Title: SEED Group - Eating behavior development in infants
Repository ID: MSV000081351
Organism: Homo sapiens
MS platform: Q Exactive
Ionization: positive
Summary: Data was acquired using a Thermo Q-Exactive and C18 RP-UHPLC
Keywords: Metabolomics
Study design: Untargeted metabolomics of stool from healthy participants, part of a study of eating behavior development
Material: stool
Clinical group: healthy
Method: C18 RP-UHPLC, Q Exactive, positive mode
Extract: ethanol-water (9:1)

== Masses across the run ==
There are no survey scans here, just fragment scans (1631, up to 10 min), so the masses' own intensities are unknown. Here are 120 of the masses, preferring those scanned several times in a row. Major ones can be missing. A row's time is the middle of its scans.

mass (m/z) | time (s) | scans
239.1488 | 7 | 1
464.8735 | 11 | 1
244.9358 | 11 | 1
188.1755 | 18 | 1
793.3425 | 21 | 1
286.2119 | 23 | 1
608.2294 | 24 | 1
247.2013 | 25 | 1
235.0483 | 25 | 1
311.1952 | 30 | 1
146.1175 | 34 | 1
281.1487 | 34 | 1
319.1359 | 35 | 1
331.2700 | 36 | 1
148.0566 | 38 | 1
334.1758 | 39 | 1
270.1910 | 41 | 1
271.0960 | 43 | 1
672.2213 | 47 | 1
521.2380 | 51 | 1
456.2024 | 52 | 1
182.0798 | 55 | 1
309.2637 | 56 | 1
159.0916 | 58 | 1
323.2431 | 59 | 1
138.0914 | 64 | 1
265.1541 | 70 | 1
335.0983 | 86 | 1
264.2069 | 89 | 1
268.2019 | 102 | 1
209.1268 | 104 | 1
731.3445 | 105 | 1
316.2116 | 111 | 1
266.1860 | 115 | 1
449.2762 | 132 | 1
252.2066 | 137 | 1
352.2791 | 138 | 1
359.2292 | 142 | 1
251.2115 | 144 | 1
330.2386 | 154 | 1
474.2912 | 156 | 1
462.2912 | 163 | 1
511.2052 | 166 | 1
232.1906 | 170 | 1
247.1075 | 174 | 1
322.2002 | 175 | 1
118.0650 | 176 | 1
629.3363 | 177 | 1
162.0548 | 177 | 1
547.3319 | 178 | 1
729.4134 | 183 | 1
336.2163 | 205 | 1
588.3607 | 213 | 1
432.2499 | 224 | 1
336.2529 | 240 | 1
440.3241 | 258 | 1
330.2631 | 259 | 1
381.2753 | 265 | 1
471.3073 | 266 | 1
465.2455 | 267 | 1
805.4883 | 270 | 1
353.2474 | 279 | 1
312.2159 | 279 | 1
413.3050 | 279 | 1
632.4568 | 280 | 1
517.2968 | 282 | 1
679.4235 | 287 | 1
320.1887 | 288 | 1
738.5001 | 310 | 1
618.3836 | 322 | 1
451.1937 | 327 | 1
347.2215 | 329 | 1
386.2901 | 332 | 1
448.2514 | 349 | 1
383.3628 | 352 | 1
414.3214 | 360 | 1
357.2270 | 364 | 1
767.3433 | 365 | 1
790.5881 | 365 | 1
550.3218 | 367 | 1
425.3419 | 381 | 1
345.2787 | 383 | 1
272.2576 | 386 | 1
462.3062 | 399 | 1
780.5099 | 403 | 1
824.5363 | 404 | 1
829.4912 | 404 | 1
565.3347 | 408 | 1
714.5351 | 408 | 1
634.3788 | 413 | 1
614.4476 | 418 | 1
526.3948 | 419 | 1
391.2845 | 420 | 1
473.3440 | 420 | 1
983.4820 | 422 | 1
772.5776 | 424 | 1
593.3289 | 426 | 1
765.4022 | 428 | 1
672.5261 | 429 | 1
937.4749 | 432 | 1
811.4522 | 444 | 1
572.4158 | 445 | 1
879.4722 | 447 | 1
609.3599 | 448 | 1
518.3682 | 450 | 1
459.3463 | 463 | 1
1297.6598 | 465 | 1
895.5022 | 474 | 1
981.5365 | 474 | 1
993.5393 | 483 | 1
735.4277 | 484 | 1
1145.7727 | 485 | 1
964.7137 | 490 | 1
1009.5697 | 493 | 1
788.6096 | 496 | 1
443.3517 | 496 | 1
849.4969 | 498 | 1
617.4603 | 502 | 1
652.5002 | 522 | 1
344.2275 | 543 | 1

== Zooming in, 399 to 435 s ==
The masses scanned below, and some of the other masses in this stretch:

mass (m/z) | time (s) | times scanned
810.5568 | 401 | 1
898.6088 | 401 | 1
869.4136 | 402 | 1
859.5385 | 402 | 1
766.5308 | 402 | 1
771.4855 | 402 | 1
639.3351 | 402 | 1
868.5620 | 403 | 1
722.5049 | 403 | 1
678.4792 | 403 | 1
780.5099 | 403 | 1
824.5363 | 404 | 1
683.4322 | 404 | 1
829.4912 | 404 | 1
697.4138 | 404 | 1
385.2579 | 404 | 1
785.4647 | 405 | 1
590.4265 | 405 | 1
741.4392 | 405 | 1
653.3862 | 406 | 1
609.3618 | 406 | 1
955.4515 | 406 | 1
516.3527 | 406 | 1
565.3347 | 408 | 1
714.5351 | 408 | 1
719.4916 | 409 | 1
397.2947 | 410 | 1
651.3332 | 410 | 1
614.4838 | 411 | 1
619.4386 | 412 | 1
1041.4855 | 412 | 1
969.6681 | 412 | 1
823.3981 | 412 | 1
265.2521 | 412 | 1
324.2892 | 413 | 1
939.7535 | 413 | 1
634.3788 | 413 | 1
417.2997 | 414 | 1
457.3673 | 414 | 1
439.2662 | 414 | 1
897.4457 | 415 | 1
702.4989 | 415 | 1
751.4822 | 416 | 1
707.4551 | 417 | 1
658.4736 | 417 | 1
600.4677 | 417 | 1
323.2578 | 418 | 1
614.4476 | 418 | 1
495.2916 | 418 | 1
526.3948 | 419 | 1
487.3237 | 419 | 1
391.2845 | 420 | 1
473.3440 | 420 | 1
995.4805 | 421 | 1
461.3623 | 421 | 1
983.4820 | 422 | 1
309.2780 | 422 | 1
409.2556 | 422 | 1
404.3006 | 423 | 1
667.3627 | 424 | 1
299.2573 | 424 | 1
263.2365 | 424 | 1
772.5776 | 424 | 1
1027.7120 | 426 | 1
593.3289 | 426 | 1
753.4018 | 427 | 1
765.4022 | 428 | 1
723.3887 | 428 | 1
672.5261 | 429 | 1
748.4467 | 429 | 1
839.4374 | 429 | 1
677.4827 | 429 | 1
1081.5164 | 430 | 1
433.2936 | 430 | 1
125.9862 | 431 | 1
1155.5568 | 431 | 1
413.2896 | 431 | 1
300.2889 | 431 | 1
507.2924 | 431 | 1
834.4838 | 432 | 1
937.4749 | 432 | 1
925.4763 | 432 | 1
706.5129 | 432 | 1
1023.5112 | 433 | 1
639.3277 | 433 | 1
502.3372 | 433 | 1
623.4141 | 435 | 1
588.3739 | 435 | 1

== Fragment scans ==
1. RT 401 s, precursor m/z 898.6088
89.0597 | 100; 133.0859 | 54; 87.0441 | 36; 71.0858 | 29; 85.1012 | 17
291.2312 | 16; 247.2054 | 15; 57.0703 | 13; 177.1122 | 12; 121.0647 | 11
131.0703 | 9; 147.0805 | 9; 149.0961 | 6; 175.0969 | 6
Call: Tentatively CCCCCCCCCc1ccc(OCCOCCOCCOCCOCCOCCOCCOCCOCCOCCOCCOCCOCCOCCOCCO)cc1 or a related isomer (C45H84O16, [M+NH4]+).
Annotated peaks:
57.0703: C4H9+
71.0858: C5H11+
85.1012: C6H13+
87.0441: C4H7O2+
89.0597: C4H9O2+
121.0647: C8H9O+
131.0703: C6H11O3+
147.0805: C10H11O+
149.0961: C10H13O+
175.0969: C8H15O4+
177.1122: C8H17O4+
247.2054: C17H27O+
291.2312: C19H31O2+
Possible structures for C45H84O16 [M+NH4]+ (probability):
CCCCCCCCCc1ccc(OCCOCCOCCOCCOCCOCCOCCOCCOCCOCCOCCOCCOCCOCCOCCO)cc1: 0.39
CCC(C)CCC(CC)c1ccc(OCCOCCOCCOCCOCCOCCOCCOCCOCCOCCOCCOCCOCCOCCOCCO)cc1: 0.04
something else: 0.57

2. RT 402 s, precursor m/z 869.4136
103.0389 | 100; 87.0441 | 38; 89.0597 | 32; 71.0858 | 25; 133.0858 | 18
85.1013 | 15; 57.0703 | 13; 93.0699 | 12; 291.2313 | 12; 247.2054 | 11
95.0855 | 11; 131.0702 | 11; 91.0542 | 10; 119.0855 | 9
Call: Small ions: 119.0855 C9H11+, 103.0389 C4H7O3+, 95.0855 C7H11+, 93.0699 C7H9+, 91.0542 C7H7+, 89.0597 C4H9O2+, 87.0441 C4H7O2+, 85.1013 C6H13+, 71.0858 C5H11+, 57.0703 C4H9+.

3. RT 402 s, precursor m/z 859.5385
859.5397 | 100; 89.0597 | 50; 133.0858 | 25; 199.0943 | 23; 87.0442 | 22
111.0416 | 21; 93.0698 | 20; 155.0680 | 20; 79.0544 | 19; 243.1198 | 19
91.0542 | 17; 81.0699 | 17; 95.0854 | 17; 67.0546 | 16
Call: Best ion formula, uncertain: C43H80NaO15+.
Annotated peaks:
67.0546: C5H7+
79.0544: C6H7+
81.0699: C6H9+
87.0442: C4H7O2+
89.0597: C4H9O2+
91.0542: C7H7+
93.0698: C7H9+
95.0854: C7H11+
111.0416: C4H8NaO2+
155.0680: C6H12NaO3+
199.0943: C8H16NaO4+
243.1198: C10H20NaO5+
859.5397: C43H80NaO15+ (precursor)
Possible structures for C43H80O15 [M+Na]+ (probability):
CCCCCCCCCc1ccc(OCCOCCOCCOCCOCCOCCOCCOCCOCCOCCOCCOCCOCCOCCO)cc1: 0.43
something else: 0.57

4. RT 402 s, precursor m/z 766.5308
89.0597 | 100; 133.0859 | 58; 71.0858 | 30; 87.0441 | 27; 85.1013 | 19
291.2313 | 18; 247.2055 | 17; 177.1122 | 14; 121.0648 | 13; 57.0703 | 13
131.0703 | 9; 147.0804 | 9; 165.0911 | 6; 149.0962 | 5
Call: Tentatively CCCCCCCCCc1ccc(OCCOCCOCCOCCOCCOCCOCCOCCOCCOCCOCCOCCO)cc1 or a related isomer (C39H72O13, [M+NH4]+).
Annotated peaks:
57.0703: C4H9+
71.0858: C5H11+
85.1013: C6H13+
87.0441: C4H7O2+
89.0597: C4H9O2+
121.0648: C8H9O+
131.0703: C6H11O3+
147.0804: C10H11O+
149.0962: C10H13O+
165.0911: C10H13O2+
177.1122: C8H17O4+
247.2055: C17H27O+
291.2313: C19H31O2+
Possible structures for C39H72O13 [M+NH4]+ (probability):
CCCCCCCCCc1ccc(OCCOCCOCCOCCOCCOCCOCCOCCOCCOCCOCCOCCO)cc1: 0.33
CCCCCCC(C)(C)c1ccc(OCCOCCOCCOCCOCCOCCOCCOCCOCCOCCOCCOCCO)cc1: 0.04
something else: 0.63

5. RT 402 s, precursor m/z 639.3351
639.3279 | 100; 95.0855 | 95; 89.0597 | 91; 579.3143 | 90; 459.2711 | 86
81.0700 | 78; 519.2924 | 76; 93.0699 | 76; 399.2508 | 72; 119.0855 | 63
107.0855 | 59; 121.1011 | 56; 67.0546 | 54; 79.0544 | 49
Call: Losses from the precursor: C2H4O2 to 579.3143, C6H12O6 to 459.2711. Small ions: 119.0855 C9H11+, 107.0855 C8H11+, 95.0855 C7H11+, 93.0699 C7H9+, 89.0597 C4H9O2+, 81.0700 C6H9+, 79.0544 C6H7+, 67.0546 C5H7+. Formula candidates: C31H52NaO12+ 0.20.

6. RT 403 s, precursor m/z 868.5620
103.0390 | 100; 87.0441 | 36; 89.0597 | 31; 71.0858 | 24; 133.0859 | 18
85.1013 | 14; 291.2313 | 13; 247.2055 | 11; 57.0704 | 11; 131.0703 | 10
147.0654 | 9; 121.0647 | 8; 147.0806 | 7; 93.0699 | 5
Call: Likely formula C43H78O16 ([M+NH4]+, ion C43H82NO16+).
Annotated peaks:
57.0704: C4H9+
71.0858: C5H11+
85.1013: C6H13+
87.0441: C4H7O2+
89.0597: C4H9O2+
93.0699: C7H9+
103.0390: C4H7O3+
121.0647: C8H9O+
131.0703: C6H11O3+
147.0654: C6H11O4+
147.0806: C10H11O+
247.2055: C17H27O+
291.2313: C19H31O2+
Possible structures for C43H78O16 [M+NH4]+ (probability):
CCCCCCCCCc1ccc(OCCOCCOCCOCCOCCOCCOCCOCCOCCOCCOCCOCCOCCOCC(=O)O)cc1: 0.44
CCC(C)CCC(CC)c1ccc(OCCOCCOCCOCCOCCOCCOCCOCCOCCOCCOCCOCCOCCOCC(=O)O)cc1: 0.06
something else: 0.50

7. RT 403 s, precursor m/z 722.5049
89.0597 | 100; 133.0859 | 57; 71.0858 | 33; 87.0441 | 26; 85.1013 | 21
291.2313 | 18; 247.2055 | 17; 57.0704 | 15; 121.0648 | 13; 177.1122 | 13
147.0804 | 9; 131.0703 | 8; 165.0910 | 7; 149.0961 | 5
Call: Tentatively CCCCCCCCCc1ccc(OCCOCCOCCOCCOCCOCCOCCOCCOCCOCCOCCO)cc1 or a related isomer (C37H68O12, [M+NH4]+). Likely class: Phenol ethers.
Annotated peaks:
57.0704: C4H9+
71.0858: C5H11+
85.1013: C6H13+
87.0441: C4H7O2+
89.0597: C4H9O2+
121.0648: C8H9O+
131.0703: C6H11O3+
147.0804: C10H11O+
149.0961: C10H13O+
165.0910: C10H13O2+
177.1122: C8H17O4+
247.2055: C17H27O+
291.2313: C19H31O2+
Possible structures for C37H68O12 [M+NH4]+ (probability):
CCCCCCCCCc1ccc(OCCOCCOCCOCCOCCOCCOCCOCCOCCOCCOCCO)cc1: 0.37
CCCCCCC(C)(C)c1ccc(OCCOCCOCCOCCOCCOCCOCCOCCOCCOCCOCCO)cc1: 0.11
CCC(C)CCC(CC)c1ccc(OCCOCCOCCOCCOCCOCCOCCOCCOCCOCCOCCO)cc1: 0.06
something else: 0.46

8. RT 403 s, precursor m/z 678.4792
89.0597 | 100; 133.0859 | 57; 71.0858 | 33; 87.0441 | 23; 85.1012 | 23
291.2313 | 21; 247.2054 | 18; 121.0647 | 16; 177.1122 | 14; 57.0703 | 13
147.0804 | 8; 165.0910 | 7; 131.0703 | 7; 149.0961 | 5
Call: Tentatively CCCCCCCCCc1ccc(OCCOCCOCCOCCOCCOCCOCCOCCOCCOCCO)cc1 or a related isomer (C35H64O11, [M+NH4]+). Likely class: Phenol ethers.
Annotated peaks:
57.0703: C4H9+
71.0858: C5H11+
85.1012: C6H13+
87.0441: C4H7O2+
89.0597: C4H9O2+
121.0647: C8H9O+
131.0703: C6H11O3+
147.0804: C10H11O+
149.0961: C10H13O+
165.0910: C10H13O2+
177.1122: C8H17O4+
247.2054: C17H27O+
291.2313: C19H31O2+
Possible structures for C35H64O11 [M+NH4]+ (probability):
CCCCCCCCCc1ccc(OCCOCCOCCOCCOCCOCCOCCOCCOCCOCCO)cc1: 0.18
CCCCCCC(C)(C)c1ccc(OCCOCCOCCOCCOCCOCCOCCOCCOCCOCCO)cc1: 0.14
CC(C)CC(C)CC(C)c1ccc(OCCOCCOCCOCCOCCOCCOCCOCCOCCOCCO)cc1: 0.06
something else: 0.62

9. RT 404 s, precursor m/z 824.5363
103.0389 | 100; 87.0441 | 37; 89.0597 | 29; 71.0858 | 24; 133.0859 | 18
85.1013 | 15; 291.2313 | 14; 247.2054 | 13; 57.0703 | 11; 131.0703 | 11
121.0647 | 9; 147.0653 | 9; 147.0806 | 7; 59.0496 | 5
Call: [M+NH4]+ of C41H74O15; best candidate, uncertain: CCCCCCCCCc1ccc(OCCOCCOCCOCCOCCOCCOCCOCCOCCOCCOCCOCCOCC(=O)O)cc1. Likely class: Phenol ethers.
Annotated peaks:
57.0703: C4H9+
59.0496: C3H7O+
71.0858: C5H11+
85.1013: C6H13+
87.0441: C4H7O2+
89.0597: C4H9O2+
103.0389: C4H7O3+
121.0647: C8H9O+
131.0703: C6H11O3+
147.0653: C6H11O4+
147.0806: C10H11O+
247.2054: C17H27O+
291.2313: C19H31O2+
Possible structures for C41H74O15 [M+NH4]+ (probability):
CCCCCCCCCc1ccc(OCCOCCOCCOCCOCCOCCOCCOCCOCCOCCOCCOCCOCC(=O)O)cc1: 0.64
CCC(C)CCC(CC)c1ccc(OCCOCCOCCOCCOCCOCCOCCOCCOCCOCCOCCOCCOCC(=O)O)cc1: 0.06
CCCCCCCCc1ccc(OCCOCCOCCOCCOCCOCCOCCOCCOCCOCCOCCOCCOCC(=O)OC)cc1: 0.03
something else: 0.27

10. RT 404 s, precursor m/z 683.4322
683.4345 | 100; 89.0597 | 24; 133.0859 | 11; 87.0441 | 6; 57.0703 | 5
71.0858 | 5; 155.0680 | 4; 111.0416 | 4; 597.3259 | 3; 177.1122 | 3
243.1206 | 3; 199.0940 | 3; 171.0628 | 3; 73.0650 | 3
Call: Elutes with scan 8, and together they fit one molecule, C35H64O11, as [M+NH4]+ there and [M+Na]+ here. That would make the ion C35H64NaO11+.
Annotated peaks:
57.0703: C4H9+
71.0858: C5H11+
73.0650: C4H9O+
87.0441: C4H7O2+
89.0597: C4H9O2+
111.0416: C4H8NaO2+
155.0680: C6H12NaO3+
171.0628: C6H12NaO4+
177.1122: C8H17O4+
199.0940: C8H16NaO4+
243.1206: C10H20NaO5+
597.3259: C29H50NaO11+ (loss of C6H14)
683.4345: C35H64NaO11+ (precursor)
Possible structures for C35H64O11 [M+Na]+ (probability):
CCCCCCC(C)(C)c1ccc(OCCOCCOCCOCCOCCOCCOCCOCCOCCOCCO)cc1: 0.13
CCCCCCCCCc1ccc(OCCOCCOCCOCCOCCOCCOCCOCCOCCOCCO)cc1: 0.08
something else: 0.79

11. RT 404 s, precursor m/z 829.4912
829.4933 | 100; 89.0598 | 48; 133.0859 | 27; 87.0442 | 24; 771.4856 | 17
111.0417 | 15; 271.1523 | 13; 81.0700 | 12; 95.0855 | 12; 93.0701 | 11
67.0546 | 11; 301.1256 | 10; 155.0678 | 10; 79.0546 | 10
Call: Elutes with scan 9, and together they fit one molecule, C41H74O15, as [M+NH4]+ there and [M+Na]+ here. [M+Na]+ of C41H74O15; best candidate, uncertain: CCCCCCCCCc1ccc(OCCOCCOCCOCCOCCOCCOCCOCCOCCOCCOCCOCCOCC(=O)O)cc1. Another ion of the same compound would help confirm this.
Annotated peaks:
67.0546: C5H7+
79.0546: C6H7+
81.0700: C6H9+
87.0442: C4H7O2+
89.0598: C4H9O2+
93.0701: C7H9+
95.0855: C7H11+
111.0417: C4H8NaO2+
155.0678: C6H12NaO3+
271.1523: C12H24NaO5+
301.1256: C12H22NaO7+
829.4933: C41H74NaO15+ (precursor)

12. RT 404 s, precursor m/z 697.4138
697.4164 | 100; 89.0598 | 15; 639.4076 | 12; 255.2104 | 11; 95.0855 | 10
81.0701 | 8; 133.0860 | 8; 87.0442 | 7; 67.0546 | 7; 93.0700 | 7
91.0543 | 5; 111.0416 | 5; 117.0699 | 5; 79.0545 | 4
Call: [M+Na]+ of C35H62O12; best candidate, uncertain: CCCCCCCCCc1ccc(OCCOCCOCCOCCOCCOCCOCCOCCOCCOCC(=O)O)cc1.
Annotated peaks:
67.0546: C5H7+
79.0545: C6H7+
81.0701: C6H9+
87.0442: C4H7O2+
89.0598: C4H9O2+
91.0543: C7H7+
93.0700: C7H9+
95.0855: C7H11+
111.0416: C4H8NaO2+
117.0699: C9H9+
255.2104: C19H27+
697.4164: C35H62NaO12+ (precursor)
Possible structures for C35H62O12 [M+Na]+ (probability):
CCCCCCCCCc1ccc(OCCOCCOCCOCCOCCOCCOCCOCCOCCOCC(=O)O)cc1: 0.57
something else: 0.43

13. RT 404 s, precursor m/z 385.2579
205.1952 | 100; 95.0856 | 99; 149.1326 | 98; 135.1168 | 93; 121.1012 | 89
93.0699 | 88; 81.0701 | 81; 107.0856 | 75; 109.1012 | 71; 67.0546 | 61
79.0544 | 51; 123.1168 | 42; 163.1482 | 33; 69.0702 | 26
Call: Likely formula C21H36O6 ([M+H]+, ion C21H37O6+).
Annotated peaks:
67.0546: C5H7+
69.0702: C5H9+
79.0544: C6H7+
81.0701: C6H9+
93.0699: C7H9+
95.0856: C7H11+
107.0856: C8H11+
109.1012: C8H13+
123.1168: C9H15+
135.1168: C10H15+
149.1326: C11H17+
163.1482: C12H19+
205.1952: C15H25+ (loss of C6H12O6)

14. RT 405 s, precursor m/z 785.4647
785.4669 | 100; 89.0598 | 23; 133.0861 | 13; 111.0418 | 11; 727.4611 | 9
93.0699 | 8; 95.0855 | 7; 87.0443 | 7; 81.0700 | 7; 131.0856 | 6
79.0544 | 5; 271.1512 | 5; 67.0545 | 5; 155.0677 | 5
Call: Tentatively CCCCCCCCCc1ccc(OCCOCCOCCOCCOCCOCCOCCOCCOCCOCCOCCOCC(=O)O)cc1 or a related isomer (C39H70O14, [M+Na]+). Another ion of the same compound would help confirm this.
Annotated peaks:
67.0545: C5H7+
79.0544: C6H7+
81.0700: C6H9+
87.0443: C4H7O2+
89.0598: C4H9O2+
93.0699: C7H9+
95.0855: C7H11+
111.0418: C4H8NaO2+
131.0856: C10H11+
155.0677: C6H12NaO3+
271.1512: C12H24NaO5+
785.4669: C39H70NaO14+ (precursor)

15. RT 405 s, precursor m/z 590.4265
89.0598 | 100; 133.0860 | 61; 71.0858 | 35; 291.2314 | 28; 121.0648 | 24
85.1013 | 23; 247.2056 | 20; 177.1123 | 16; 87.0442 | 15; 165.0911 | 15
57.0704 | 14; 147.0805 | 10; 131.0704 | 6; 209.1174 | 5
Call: Tentatively CCCCCCCCCc1ccc(OCCOCCOCCOCCOCCOCCOCCOCCO)cc1 or a related isomer (C31H56O9, [M+NH4]+).
Annotated peaks:
57.0704: C4H9+
71.0858: C5H11+
85.1013: C6H13+
87.0442: C4H7O2+
121.0648: C8H9O+
131.0704: C6H11O3+
147.0805: C10H11O+
165.0911: C10H13O2+
209.1174: C12H17O3+
247.2056: C17H27O+
291.2314: C19H31O2+
Possible structures for C31H56O9 [M+NH4]+ (probability):
CCCCCCCCCc1ccc(OCCOCCOCCOCCOCCOCCOCCOCCO)cc1: 0.30
CCCCCCC(C)(C)c1ccc(OCCOCCOCCOCCOCCOCCOCCOCCO)cc1: 0.20
something else: 0.50

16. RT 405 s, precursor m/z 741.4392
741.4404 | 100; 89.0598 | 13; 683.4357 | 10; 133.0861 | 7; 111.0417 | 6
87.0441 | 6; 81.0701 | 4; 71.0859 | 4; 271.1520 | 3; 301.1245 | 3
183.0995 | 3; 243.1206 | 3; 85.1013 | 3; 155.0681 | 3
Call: Likely formula C37H66O13 ([M+Na]+, ion C37H66NaO13+).
Annotated peaks:
71.0859: C5H11+
81.0701: C6H9+
85.1013: C6H13+
87.0441: C4H7O2+
89.0598: C4H9O2+
111.0417: C4H8NaO2+
155.0681: C6H12NaO3+
183.0995: C8H16NaO3+
243.1206: C10H20NaO5+
271.1520: C12H24NaO5+
301.1245: C12H22NaO7+
741.4404: C37H66NaO13+ (precursor)
Possible structures for C37H66O13 [M+Na]+ (probability):
CCCCCCCCCc1ccc(OCCOCCOCCOCCOCCOCCOCCOCCOCCOCCOCC(=O)O)cc1: 0.44
CCC(C)CCC(CC)c1ccc(OCCOCCOCCOCCOCCOCCOCCOCCOCCOCCOCC(=O)O)cc1: 0.05
something else: 0.51

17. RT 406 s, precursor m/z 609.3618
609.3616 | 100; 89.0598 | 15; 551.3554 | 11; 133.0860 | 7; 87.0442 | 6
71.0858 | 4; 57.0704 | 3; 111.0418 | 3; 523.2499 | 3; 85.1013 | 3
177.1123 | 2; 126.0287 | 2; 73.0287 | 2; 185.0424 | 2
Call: Likely formula C31H54O10 ([M+Na]+, ion C31H54NaO10+). Likely class: Benzene and substituted derivatives.
Annotated peaks:
57.0704: C4H9+
71.0858: C5H11+
73.0287: C3H5O2+
85.1013: C6H13+
87.0442: C4H7O2+
89.0598: C4H9O2+
111.0418: C4H8NaO2+
177.1123: C8H17O4+
185.0424: C6H10NaO5+
523.2499: C25H40NaO10+ (loss of C6H14)
609.3616: C31H54NaO10+ (precursor)
Possible structures for C31H54O10 [M+Na]+ (probability):
CCCCCCCCCc1ccc(OCCOCCOCCOCCOCCOCCOCCOCC(=O)O)cc1: 0.26
something else: 0.74

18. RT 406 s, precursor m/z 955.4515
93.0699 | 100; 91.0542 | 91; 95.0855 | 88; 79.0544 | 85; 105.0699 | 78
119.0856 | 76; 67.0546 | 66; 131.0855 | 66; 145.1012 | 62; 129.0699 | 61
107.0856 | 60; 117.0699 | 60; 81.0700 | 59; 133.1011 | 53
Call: Small ions: 145.1012 C11H13+, 131.0855 C10H11+, 129.0699 C10H9+, 119.0856 C9H11+, 117.0699 C9H9+, 107.0856 C8H11+, 105.0699 C8H9+, 95.0855 C7H11+, 93.0699 C7H9+, 91.0542 C7H7+, 81.0700 C6H9+, 79.0544 C6H7+, 67.0546 C5H7+.

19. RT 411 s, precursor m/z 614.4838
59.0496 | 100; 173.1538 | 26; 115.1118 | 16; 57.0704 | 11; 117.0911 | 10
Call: Likely formula C31H64O10 ([M+NH4]+, ion C31H68NO10+). Likely class: Organooxygen compounds.
Annotated peaks:
57.0704: C4H9+
59.0496: C3H7O+
115.1118: C7H15O+
117.0911: C6H13O2+
173.1538: C10H21O2+
Possible structures for C31H64O10 [M+NH4]+ (probability):
CCCCOCC(C)OCC(C)OCC(C)OCC(C)OCC(C)OCC(C)OCC(C)OCC(C)OCC(C)O: 0.46
CCCCOC(C)COC(C)COC(C)COC(C)COC(C)COC(C)COC(C)COC(C)COC(C)CO: 0.09
something else: 0.45

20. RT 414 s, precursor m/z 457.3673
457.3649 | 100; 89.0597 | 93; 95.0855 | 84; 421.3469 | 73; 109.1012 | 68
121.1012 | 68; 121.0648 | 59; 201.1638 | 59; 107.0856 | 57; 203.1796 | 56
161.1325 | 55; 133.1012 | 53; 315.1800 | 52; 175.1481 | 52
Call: Level 3: related to the [M+H]+ ion of 22-Hydoxy-2-hopen-1-one, CC(C)(O)C1CCC2(C)C1CCC1(C)C2CCC2C3(C)C(=O)C=CC(C)(C)C3CCC21C, with +O (+15.9949 Da). 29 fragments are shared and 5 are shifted. Formula C30H48O3, [M+H]+. The formula is firmer than the structure.
Annotated peaks:
95.0855: C7H11+
107.0856: C8H11+
109.1012: C8H13+
121.0648: C8H9O+
161.1325: C12H17+
175.1481: C13H19+
201.1638: C15H21+
203.1796: C15H23+
421.3469: C30H45O+ (loss of 2 H2O)
457.3649: C30H49O3+ (precursor)

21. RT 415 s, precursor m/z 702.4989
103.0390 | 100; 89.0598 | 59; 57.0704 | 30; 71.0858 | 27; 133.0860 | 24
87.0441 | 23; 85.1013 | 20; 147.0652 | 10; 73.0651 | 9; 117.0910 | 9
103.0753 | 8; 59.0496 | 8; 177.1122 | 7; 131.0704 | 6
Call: Tentatively CCCCCCCCCCCCOCCOCCOCCOCCOCCOCCOCCOCCOCCOCCOCC(=O)O or a related isomer (C34H68O13, [M+NH4]+).
Annotated peaks:
57.0704: C4H9+
59.0496: C3H7O+
71.0858: C5H11+
73.0651: C4H9O+
85.1013: C6H13+
87.0441: C4H7O2+
89.0598: C4H9O2+
103.0390: C4H7O3+
103.0753: C5H11O2+
117.0910: C6H13O2+
131.0704: C6H11O3+
147.0652: C6H11O4+
177.1122: C8H17O4+

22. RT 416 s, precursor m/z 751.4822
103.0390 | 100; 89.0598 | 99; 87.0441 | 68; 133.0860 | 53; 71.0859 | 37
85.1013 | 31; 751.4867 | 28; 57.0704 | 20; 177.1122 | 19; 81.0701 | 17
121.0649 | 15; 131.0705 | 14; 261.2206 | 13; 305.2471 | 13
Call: Likely formula C36H72O14 ([M+Na]+, ion C36H72NaO14+). Another ion of the same compound would help confirm this.
Annotated peaks:
57.0704: C4H9+
71.0859: C5H11+
81.0701: C6H9+
85.1013: C6H13+
87.0441: C4H7O2+
89.0598: C4H9O2+
103.0390: C4H7O3+
121.0649: C8H9O+
131.0705: C6H11O3+
177.1122: C8H17O4+
261.2206: C18H29O+
305.2471: C20H33O2+
751.4867: C36H72NaO14+ (precursor)

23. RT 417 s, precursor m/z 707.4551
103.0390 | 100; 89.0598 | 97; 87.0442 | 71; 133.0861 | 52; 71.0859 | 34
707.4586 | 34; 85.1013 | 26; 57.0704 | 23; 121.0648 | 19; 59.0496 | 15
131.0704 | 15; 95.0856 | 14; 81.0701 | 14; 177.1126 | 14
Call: Appears at about the same time as scan 21, and the two masses fit one molecule, C34H68O13, as [M+NH4]+ there and [M+Na]+ here. That would make the ion C34H68NaO13+.
Annotated peaks:
57.0704: C4H9+
59.0496: C3H7O+
71.0859: C5H11+
81.0701: C6H9+
85.1013: C6H13+
87.0442: C4H7O2+
89.0598: C4H9O2+
95.0856: C7H11+
103.0390: C4H7O3+
121.0648: C8H9O+
131.0704: C6H11O3+
177.1126: C8H17O4+
707.4586: C34H68NaO13+ (precursor)

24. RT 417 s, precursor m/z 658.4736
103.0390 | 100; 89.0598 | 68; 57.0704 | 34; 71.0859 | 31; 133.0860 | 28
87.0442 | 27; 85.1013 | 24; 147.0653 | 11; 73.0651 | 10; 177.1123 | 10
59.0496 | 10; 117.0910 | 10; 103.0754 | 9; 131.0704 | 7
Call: Likely formula C32H64O12 ([M+NH4]+, ion C32H68NO12+). Likely class: Carboxylic acids and derivatives.
Annotated peaks:
57.0704: C4H9+
59.0496: C3H7O+
71.0859: C5H11+
73.0651: C4H9O+
85.1013: C6H13+
87.0442: C4H7O2+
89.0598: C4H9O2+
103.0390: C4H7O3+
103.0754: C5H11O2+
117.0910: C6H13O2+
131.0704: C6H11O3+
147.0653: C6H11O4+
177.1123: C8H17O4+
Possible structures for C32H64O12 [M+NH4]+ (probability):
CCCCCCCCCCCCOCCOCCOCCOCCOCCOCCOCCOCCOCCOCC(=O)O: 0.18
something else: 0.82

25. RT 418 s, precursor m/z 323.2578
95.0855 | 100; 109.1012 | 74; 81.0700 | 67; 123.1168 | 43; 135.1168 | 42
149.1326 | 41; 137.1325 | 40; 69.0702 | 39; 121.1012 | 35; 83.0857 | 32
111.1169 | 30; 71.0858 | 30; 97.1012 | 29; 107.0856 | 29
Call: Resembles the [M+H]+ spectrum of FA 18:2 (m/z 281.2475); the precursor differs by +C2H2O. (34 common, 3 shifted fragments) So [M+H]+ of C20H34O3. The link is tentative.
Annotated peaks:
69.0702: C5H9+
71.0858: C5H11+
81.0700: C6H9+
83.0857: C6H11+
95.0855: C7H11+
97.1012: C7H13+
107.0856: C8H11+
109.1012: C8H13+
111.1169: C8H15+
123.1168: C9H15+
135.1168: C10H15+ (loss of C10H20O3)
137.1325: C10H17+ (loss of C10H18O3)
149.1326: C11H17+ (loss of C9H18O3)

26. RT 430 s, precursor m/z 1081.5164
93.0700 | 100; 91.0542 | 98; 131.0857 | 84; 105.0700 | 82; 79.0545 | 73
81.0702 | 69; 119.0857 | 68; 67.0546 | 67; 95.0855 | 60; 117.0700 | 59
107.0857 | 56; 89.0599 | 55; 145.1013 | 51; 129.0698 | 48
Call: Small ions: 145.1013 C11H13+, 131.0857 C10H11+, 129.0698 C10H9+, 119.0857 C9H11+, 117.0700 C9H9+, 107.0857 C8H11+, 105.0700 C8H9+, 95.0855 C7H11+, 93.0700 C7H9+, 91.0542 C7H7+, 89.0599 C4H9O2+, 81.0702 C6H9+, 79.0545 C6H7+, 67.0546 C5H7+.

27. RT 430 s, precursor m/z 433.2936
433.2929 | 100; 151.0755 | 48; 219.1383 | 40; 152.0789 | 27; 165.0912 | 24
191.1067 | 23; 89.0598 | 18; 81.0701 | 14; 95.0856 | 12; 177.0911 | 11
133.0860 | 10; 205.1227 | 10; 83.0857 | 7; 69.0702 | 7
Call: Best ion formula, uncertain: C26H41O5+.
Annotated peaks:
69.0702: C5H9+
81.0701: C6H9+
83.0857: C6H11+
95.0856: C7H11+
151.0755: C9H11O2+
165.0912: C10H13O2+
177.0911: C11H13O2+
191.1067: C12H15O2+
205.1227: C13H17O2+
219.1383: C14H19O2+
433.2929: C26H41O5+ (precursor)

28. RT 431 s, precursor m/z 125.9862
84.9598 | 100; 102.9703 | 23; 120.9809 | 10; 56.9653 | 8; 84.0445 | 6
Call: Probably not a sample metabolite as such: calcium adduct ion, CaC3H4NO2+.

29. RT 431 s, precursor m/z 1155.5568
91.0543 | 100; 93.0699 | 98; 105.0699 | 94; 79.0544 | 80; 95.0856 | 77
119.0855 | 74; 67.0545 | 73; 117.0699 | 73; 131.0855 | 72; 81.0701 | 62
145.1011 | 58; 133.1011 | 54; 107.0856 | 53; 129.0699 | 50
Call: Small ions: 145.1011 C11H13+, 131.0855 C10H11+, 129.0699 C10H9+, 119.0855 C9H11+, 117.0699 C9H9+, 107.0856 C8H11+, 105.0699 C8H9+, 95.0856 C7H11+, 93.0699 C7H9+, 91.0543 C7H7+, 81.0701 C6H9+, 79.0544 C6H7+, 67.0545 C5H7+.

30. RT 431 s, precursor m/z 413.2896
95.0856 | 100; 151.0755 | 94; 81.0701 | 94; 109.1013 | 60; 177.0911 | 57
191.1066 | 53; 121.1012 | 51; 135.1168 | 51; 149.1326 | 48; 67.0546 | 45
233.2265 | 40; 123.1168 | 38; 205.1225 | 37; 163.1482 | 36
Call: Best ion formula, uncertain: C23H41O6+.
Annotated peaks:
67.0546: C5H7+
81.0701: C6H9+
95.0856: C7H11+
109.1013: C8H13+
123.1168: C9H15+
135.1168: C10H15+
149.1326: C11H17+
151.0755: C9H11O2+
163.1482: C12H19+
177.0911: C11H13O2+
191.1066: C12H15O2+
205.1225: C13H17O2+
233.2265: C17H29+ (loss of C6H12O6)
Possible structures for C23H40O6 [M+H]+ (probability):
2,4-diacetyloxyheptadec-16-enyl acetate, C=CCCCCCCCCCCCC(CC(COC(C)=O)OC(C)=O)OC(C)=O: 0.22
something else: 0.78

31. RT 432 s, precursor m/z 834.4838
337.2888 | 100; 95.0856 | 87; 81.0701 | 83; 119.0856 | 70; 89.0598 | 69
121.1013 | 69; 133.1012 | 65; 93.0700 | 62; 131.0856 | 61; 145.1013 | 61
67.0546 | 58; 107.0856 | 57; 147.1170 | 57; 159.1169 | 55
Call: Small ions: 159.1169 C12H15+, 147.1170 C11H15+, 145.1013 C11H13+, 131.0856 C10H11+, 119.0856 C9H11+, 107.0856 C8H11+, 95.0856 C7H11+, 93.0700 C7H9+, 89.0598 C4H9O2+, 81.0701 C6H9+, 67.0546 C5H7+.

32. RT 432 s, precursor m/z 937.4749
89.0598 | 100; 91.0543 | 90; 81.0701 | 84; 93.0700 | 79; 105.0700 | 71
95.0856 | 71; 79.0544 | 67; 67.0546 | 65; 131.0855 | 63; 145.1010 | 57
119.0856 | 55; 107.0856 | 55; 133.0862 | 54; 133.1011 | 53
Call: Small ions: 145.1010 C11H13+, 131.0855 C10H11+, 119.0856 C9H11+, 107.0856 C8H11+, 105.0700 C8H9+, 95.0856 C7H11+, 93.0700 C7H9+, 91.0543 C7H7+, 89.0598 C4H9O2+, 81.0701 C6H9+, 79.0544 C6H7+, 67.0546 C5H7+.

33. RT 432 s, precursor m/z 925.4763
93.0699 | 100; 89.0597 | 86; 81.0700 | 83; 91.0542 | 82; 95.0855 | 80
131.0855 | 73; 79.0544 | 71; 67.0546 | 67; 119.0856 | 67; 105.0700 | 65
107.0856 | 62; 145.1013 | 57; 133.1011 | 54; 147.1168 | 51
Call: Small ions: 147.1168 C11H15+, 145.1013 C11H13+, 131.0855 C10H11+, 119.0856 C9H11+, 107.0856 C8H11+, 105.0700 C8H9+, 95.0855 C7H11+, 93.0699 C7H9+, 91.0542 C7H7+, 89.0597 C4H9O2+, 81.0700 C6H9+, 79.0544 C6H7+, 67.0546 C5H7+.

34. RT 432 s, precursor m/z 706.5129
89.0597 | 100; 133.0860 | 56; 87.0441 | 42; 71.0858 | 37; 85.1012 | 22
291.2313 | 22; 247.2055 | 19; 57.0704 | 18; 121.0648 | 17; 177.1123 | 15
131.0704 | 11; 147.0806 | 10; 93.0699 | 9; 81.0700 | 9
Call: Tentatively CCCCCCCCCc1ccc(OCCOCCOCCOCCOCCOCCOCCOCCOCCOCCOCC)cc1 or a related isomer (C37H68O11, [M+NH4]+).
Annotated peaks:
57.0704: C4H9+
71.0858: C5H11+
81.0700: C6H9+
85.1012: C6H13+
87.0441: C4H7O2+
93.0699: C7H9+
121.0648: C8H9O+
131.0704: C6H11O3+
147.0806: C10H11O+
247.2055: C17H27O+
291.2313: C19H31O2+
Possible structures for C37H68O11 [M+NH4]+ (probability):
CCCCCCCCCc1ccc(OCCOCCOCCOCCOCCOCCOCCOCCOCCOCCOCC)cc1: 0.23
CCCCCCCCCCCc1ccc(OCCOCCOCCOCCOCCOCCOCCOCCOCCOCCO)cc1 (in silico): 0.04
something else: 0.73

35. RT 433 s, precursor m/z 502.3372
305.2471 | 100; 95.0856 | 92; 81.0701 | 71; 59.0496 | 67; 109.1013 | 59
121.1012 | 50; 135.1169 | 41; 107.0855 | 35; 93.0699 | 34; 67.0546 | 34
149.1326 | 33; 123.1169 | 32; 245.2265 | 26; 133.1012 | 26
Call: Likely formula C26H44O8 ([M+NH4]+, ion C26H48NO8+).
Annotated peaks:
59.0496: C3H7O+
67.0546: C5H7+
81.0701: C6H9+
93.0699: C7H9+
95.0856: C7H11+
107.0855: C8H11+
109.1013: C8H13+
123.1169: C9H15+
135.1169: C10H15+
149.1326: C11H17+
245.2265: C18H29+
305.2471: C20H33O2+ (loss of C6H15NO6)

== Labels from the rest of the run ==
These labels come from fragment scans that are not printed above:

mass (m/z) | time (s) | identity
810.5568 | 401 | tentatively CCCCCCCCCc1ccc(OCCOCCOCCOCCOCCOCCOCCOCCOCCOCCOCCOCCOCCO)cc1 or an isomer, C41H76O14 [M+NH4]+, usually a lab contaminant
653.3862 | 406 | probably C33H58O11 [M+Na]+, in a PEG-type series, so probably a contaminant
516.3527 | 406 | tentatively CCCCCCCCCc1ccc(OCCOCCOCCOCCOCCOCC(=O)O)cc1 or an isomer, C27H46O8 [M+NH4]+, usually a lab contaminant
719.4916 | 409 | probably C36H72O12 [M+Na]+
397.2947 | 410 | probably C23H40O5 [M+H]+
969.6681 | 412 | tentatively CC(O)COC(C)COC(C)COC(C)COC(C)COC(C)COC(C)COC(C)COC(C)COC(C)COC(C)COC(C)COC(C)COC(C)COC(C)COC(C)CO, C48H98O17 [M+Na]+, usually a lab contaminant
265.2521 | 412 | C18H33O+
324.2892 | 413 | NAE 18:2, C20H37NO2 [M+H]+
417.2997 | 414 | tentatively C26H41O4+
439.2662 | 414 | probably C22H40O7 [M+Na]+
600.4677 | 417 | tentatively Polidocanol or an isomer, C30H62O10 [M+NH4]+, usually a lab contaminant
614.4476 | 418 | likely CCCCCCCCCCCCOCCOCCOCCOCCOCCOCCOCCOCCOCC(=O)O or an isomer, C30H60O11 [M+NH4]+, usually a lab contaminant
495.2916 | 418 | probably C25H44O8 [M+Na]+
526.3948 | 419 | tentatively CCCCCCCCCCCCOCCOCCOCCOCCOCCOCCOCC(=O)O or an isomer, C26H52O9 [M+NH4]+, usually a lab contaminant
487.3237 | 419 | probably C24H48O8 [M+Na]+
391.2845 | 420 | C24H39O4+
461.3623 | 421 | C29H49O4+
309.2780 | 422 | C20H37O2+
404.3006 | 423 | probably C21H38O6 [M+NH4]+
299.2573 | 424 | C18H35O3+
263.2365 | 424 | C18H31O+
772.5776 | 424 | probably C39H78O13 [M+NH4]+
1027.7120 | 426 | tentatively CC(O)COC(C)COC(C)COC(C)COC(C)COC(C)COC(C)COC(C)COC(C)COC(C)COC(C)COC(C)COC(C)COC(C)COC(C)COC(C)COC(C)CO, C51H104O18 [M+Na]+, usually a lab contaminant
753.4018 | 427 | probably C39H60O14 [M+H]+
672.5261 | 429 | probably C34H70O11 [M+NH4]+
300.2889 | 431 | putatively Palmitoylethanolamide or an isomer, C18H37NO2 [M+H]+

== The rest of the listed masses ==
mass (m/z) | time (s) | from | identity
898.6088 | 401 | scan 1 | tentatively CCCCCCCCCc1ccc(OCCOCCOCCOCCOCCOCCOCCOCCOCCOCCOCCOCCOCCOCCOCCO)cc1 or an isomer, C45H84O16 [M+NH4]+, usually a lab contaminant
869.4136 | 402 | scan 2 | unknown
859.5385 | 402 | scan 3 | tentatively C43H80NaO15+, in a PEG-type series, so probably a contaminant
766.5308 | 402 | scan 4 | tentatively CCCCCCCCCc1ccc(OCCOCCOCCOCCOCCOCCOCCOCCOCCOCCOCCOCCO)cc1 or an isomer, C39H72O13 [M+NH4]+, usually a lab contaminant
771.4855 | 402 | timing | probably [M+Na]+ of the molecule that gives 766.5308 (C39H72O13), usually a lab contaminant
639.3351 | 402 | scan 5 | unknown
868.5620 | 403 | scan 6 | probably C43H78O16 [M+NH4]+
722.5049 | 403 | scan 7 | tentatively CCCCCCCCCc1ccc(OCCOCCOCCOCCOCCOCCOCCOCCOCCOCCOCCO)cc1 or an isomer, C37H68O12 [M+NH4]+, usually a lab contaminant
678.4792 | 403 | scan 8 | tentatively CCCCCCCCCc1ccc(OCCOCCOCCOCCOCCOCCOCCOCCOCCOCCO)cc1 or an isomer, C35H64O11 [M+NH4]+, usually a lab contaminant
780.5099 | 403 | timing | probably [M+NH4]+ of the molecule that gives 785.4647 (C39H70O14), usually a lab contaminant
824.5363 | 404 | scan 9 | tentatively CCCCCCCCCc1ccc(OCCOCCOCCOCCOCCOCCOCCOCCOCCOCCOCCOCCOCC(=O)O)cc1, C41H74O15 [M+NH4]+, usually a lab contaminant
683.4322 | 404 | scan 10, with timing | probably [M+Na]+ of the molecule that gives 678.4792 (C35H64O11), usually a lab contaminant
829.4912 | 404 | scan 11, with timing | probably [M+Na]+ of the molecule that gives 824.5363 (C41H74O15), usually a lab contaminant
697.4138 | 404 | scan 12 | tentatively CCCCCCCCCc1ccc(OCCOCCOCCOCCOCCOCCOCCOCCOCCOCC(=O)O)cc1, C35H62O12 [M+Na]+, usually a lab contaminant
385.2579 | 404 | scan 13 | probably C21H36O6 [M+H]+
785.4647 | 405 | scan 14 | tentatively CCCCCCCCCc1ccc(OCCOCCOCCOCCOCCOCCOCCOCCOCCOCCOCCOCC(=O)O)cc1 or an isomer, C39H70O14 [M+Na]+, usually a lab contaminant
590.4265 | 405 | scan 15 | tentatively CCCCCCCCCc1ccc(OCCOCCOCCOCCOCCOCCOCCOCCO)cc1 or an isomer, C31H56O9 [M+NH4]+, usually a lab contaminant
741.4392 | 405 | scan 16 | probably C37H66O13 [M+Na]+, in a PEG-type series, so probably a contaminant
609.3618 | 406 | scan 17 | probably C31H54O10 [M+Na]+, in a PEG-type series, so probably a contaminant
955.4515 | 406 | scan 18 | unknown
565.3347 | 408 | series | likely a PEG-type polymer or detergent, in a series 44.026 Da apart in neutral mass
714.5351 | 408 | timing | probably [M+NH4]+ of the molecule that gives 719.4916 (C36H72O12)
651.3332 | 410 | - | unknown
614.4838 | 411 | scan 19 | probably C31H64O10 [M+NH4]+
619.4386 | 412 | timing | probably [M+Na]+ of the molecule that gives 614.4838 (C31H64O10)
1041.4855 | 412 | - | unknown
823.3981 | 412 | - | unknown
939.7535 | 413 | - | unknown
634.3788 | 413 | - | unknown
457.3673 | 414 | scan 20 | probably C30H48O3 [M+H]+
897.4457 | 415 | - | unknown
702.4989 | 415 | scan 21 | tentatively CCCCCCCCCCCCOCCOCCOCCOCCOCCOCCOCCOCCOCCOCCOCC(=O)O or an isomer, C34H68O13 [M+NH4]+, usually a lab contaminant
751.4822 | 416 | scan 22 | probably C36H72O14 [M+Na]+
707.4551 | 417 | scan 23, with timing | probably [M+Na]+ of the molecule that gives 702.4989 (C34H68O13), usually a lab contaminant
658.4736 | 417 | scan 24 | probably C32H64O12 [M+NH4]+, in a PEG-type series, so probably a contaminant
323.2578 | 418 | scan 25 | probably C20H34O3 [M+H]+
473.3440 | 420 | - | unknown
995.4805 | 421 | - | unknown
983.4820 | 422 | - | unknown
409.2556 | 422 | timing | probably [M+Na]+ of the molecule that gives 404.3006 (C21H38O6)
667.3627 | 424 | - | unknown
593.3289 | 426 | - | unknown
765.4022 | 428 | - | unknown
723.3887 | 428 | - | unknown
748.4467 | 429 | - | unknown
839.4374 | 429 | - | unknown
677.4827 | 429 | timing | probably [M+Na]+ of the molecule that gives 672.5261 (C34H70O11)
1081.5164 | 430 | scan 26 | unknown
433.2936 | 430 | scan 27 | tentatively C26H41O5+
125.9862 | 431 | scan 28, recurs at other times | probably a calcium adduct ion (perhaps background, or a peak's tail)
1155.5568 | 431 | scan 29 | unknown
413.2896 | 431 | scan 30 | tentatively C23H41O6+
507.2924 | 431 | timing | probably [M+Na]+ of the molecule that gives 502.3372 (C26H44O8)
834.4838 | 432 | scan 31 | unknown
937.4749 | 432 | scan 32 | unknown
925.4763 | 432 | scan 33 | unknown
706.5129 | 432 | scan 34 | tentatively CCCCCCCCCc1ccc(OCCOCCOCCOCCOCCOCCOCCOCCOCCOCCOCC)cc1 or an isomer, C37H68O11 [M+NH4]+, usually a lab contaminant
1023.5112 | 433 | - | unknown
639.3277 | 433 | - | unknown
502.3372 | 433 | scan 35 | probably C26H44O8 [M+NH4]+
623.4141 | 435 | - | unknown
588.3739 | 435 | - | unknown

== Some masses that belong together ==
- At 402 s, 2 masses probably come from one molecule, tentatively CCCCCCCCCc1ccc(OCCOCCOCCOCCOCCOCCOCCOCCOCCOCCOCCOCCO)cc1 or an isomer (C39H72O13), usually a lab contaminant: 766.5308 [M+NH4]+ and 771.4855 [M+Na]+.
- At 403 s, 2 masses probably come from one molecule, tentatively CCCCCCCCCc1ccc(OCCOCCOCCOCCOCCOCCOCCOCCOCCOCCO)cc1 or an isomer (C35H64O11), usually a lab contaminant: 678.4792 [M+NH4]+ and 683.4322 [M+Na]+.
- At 404 s, 2 masses probably come from one molecule, tentatively CCCCCCCCCc1ccc(OCCOCCOCCOCCOCCOCCOCCOCCOCCOCCOCCOCCOCC(=O)O)cc1 (C41H74O15), usually a lab contaminant: 824.5363 [M+NH4]+ and 829.4912 [M+Na]+.
- At 405 s, 2 masses probably come from one molecule, tentatively CCCCCCCCCc1ccc(OCCOCCOCCOCCOCCOCCOCCOCCOCCOCCOCCOCC(=O)O)cc1 or an isomer (C39H70O14), usually a lab contaminant: 785.4647 [M+Na]+ and 780.5099 [M+NH4]+.
- At 409 s, 2 masses probably come from one molecule, C36H72O12: 719.4916 [M+Na]+ and 714.5351 [M+NH4]+.
- At 411 s, 2 masses probably come from one molecule, C31H64O10: 614.4838 [M+NH4]+ and 619.4386 [M+Na]+.
- At 415 s, 2 masses probably come from one molecule, tentatively CCCCCCCCCCCCOCCOCCOCCOCCOCCOCCOCCOCCOCCOCCOCC(=O)O or an isomer (C34H68O13), usually a lab contaminant: 702.4989 [M+NH4]+ and 707.4551 [M+Na]+.
- At 423 s, 2 masses probably come from one molecule, C21H38O6: 404.3006 [M+NH4]+ and 409.2556 [M+Na]+.
- At 429 s, 2 masses probably come from one molecule, C34H70O11: 672.5261 [M+NH4]+ and 677.4827 [M+Na]+.
- At 433 s, 2 masses probably come from one molecule, C26H44O8: 502.3372 [M+NH4]+ and 507.2924 [M+Na]+.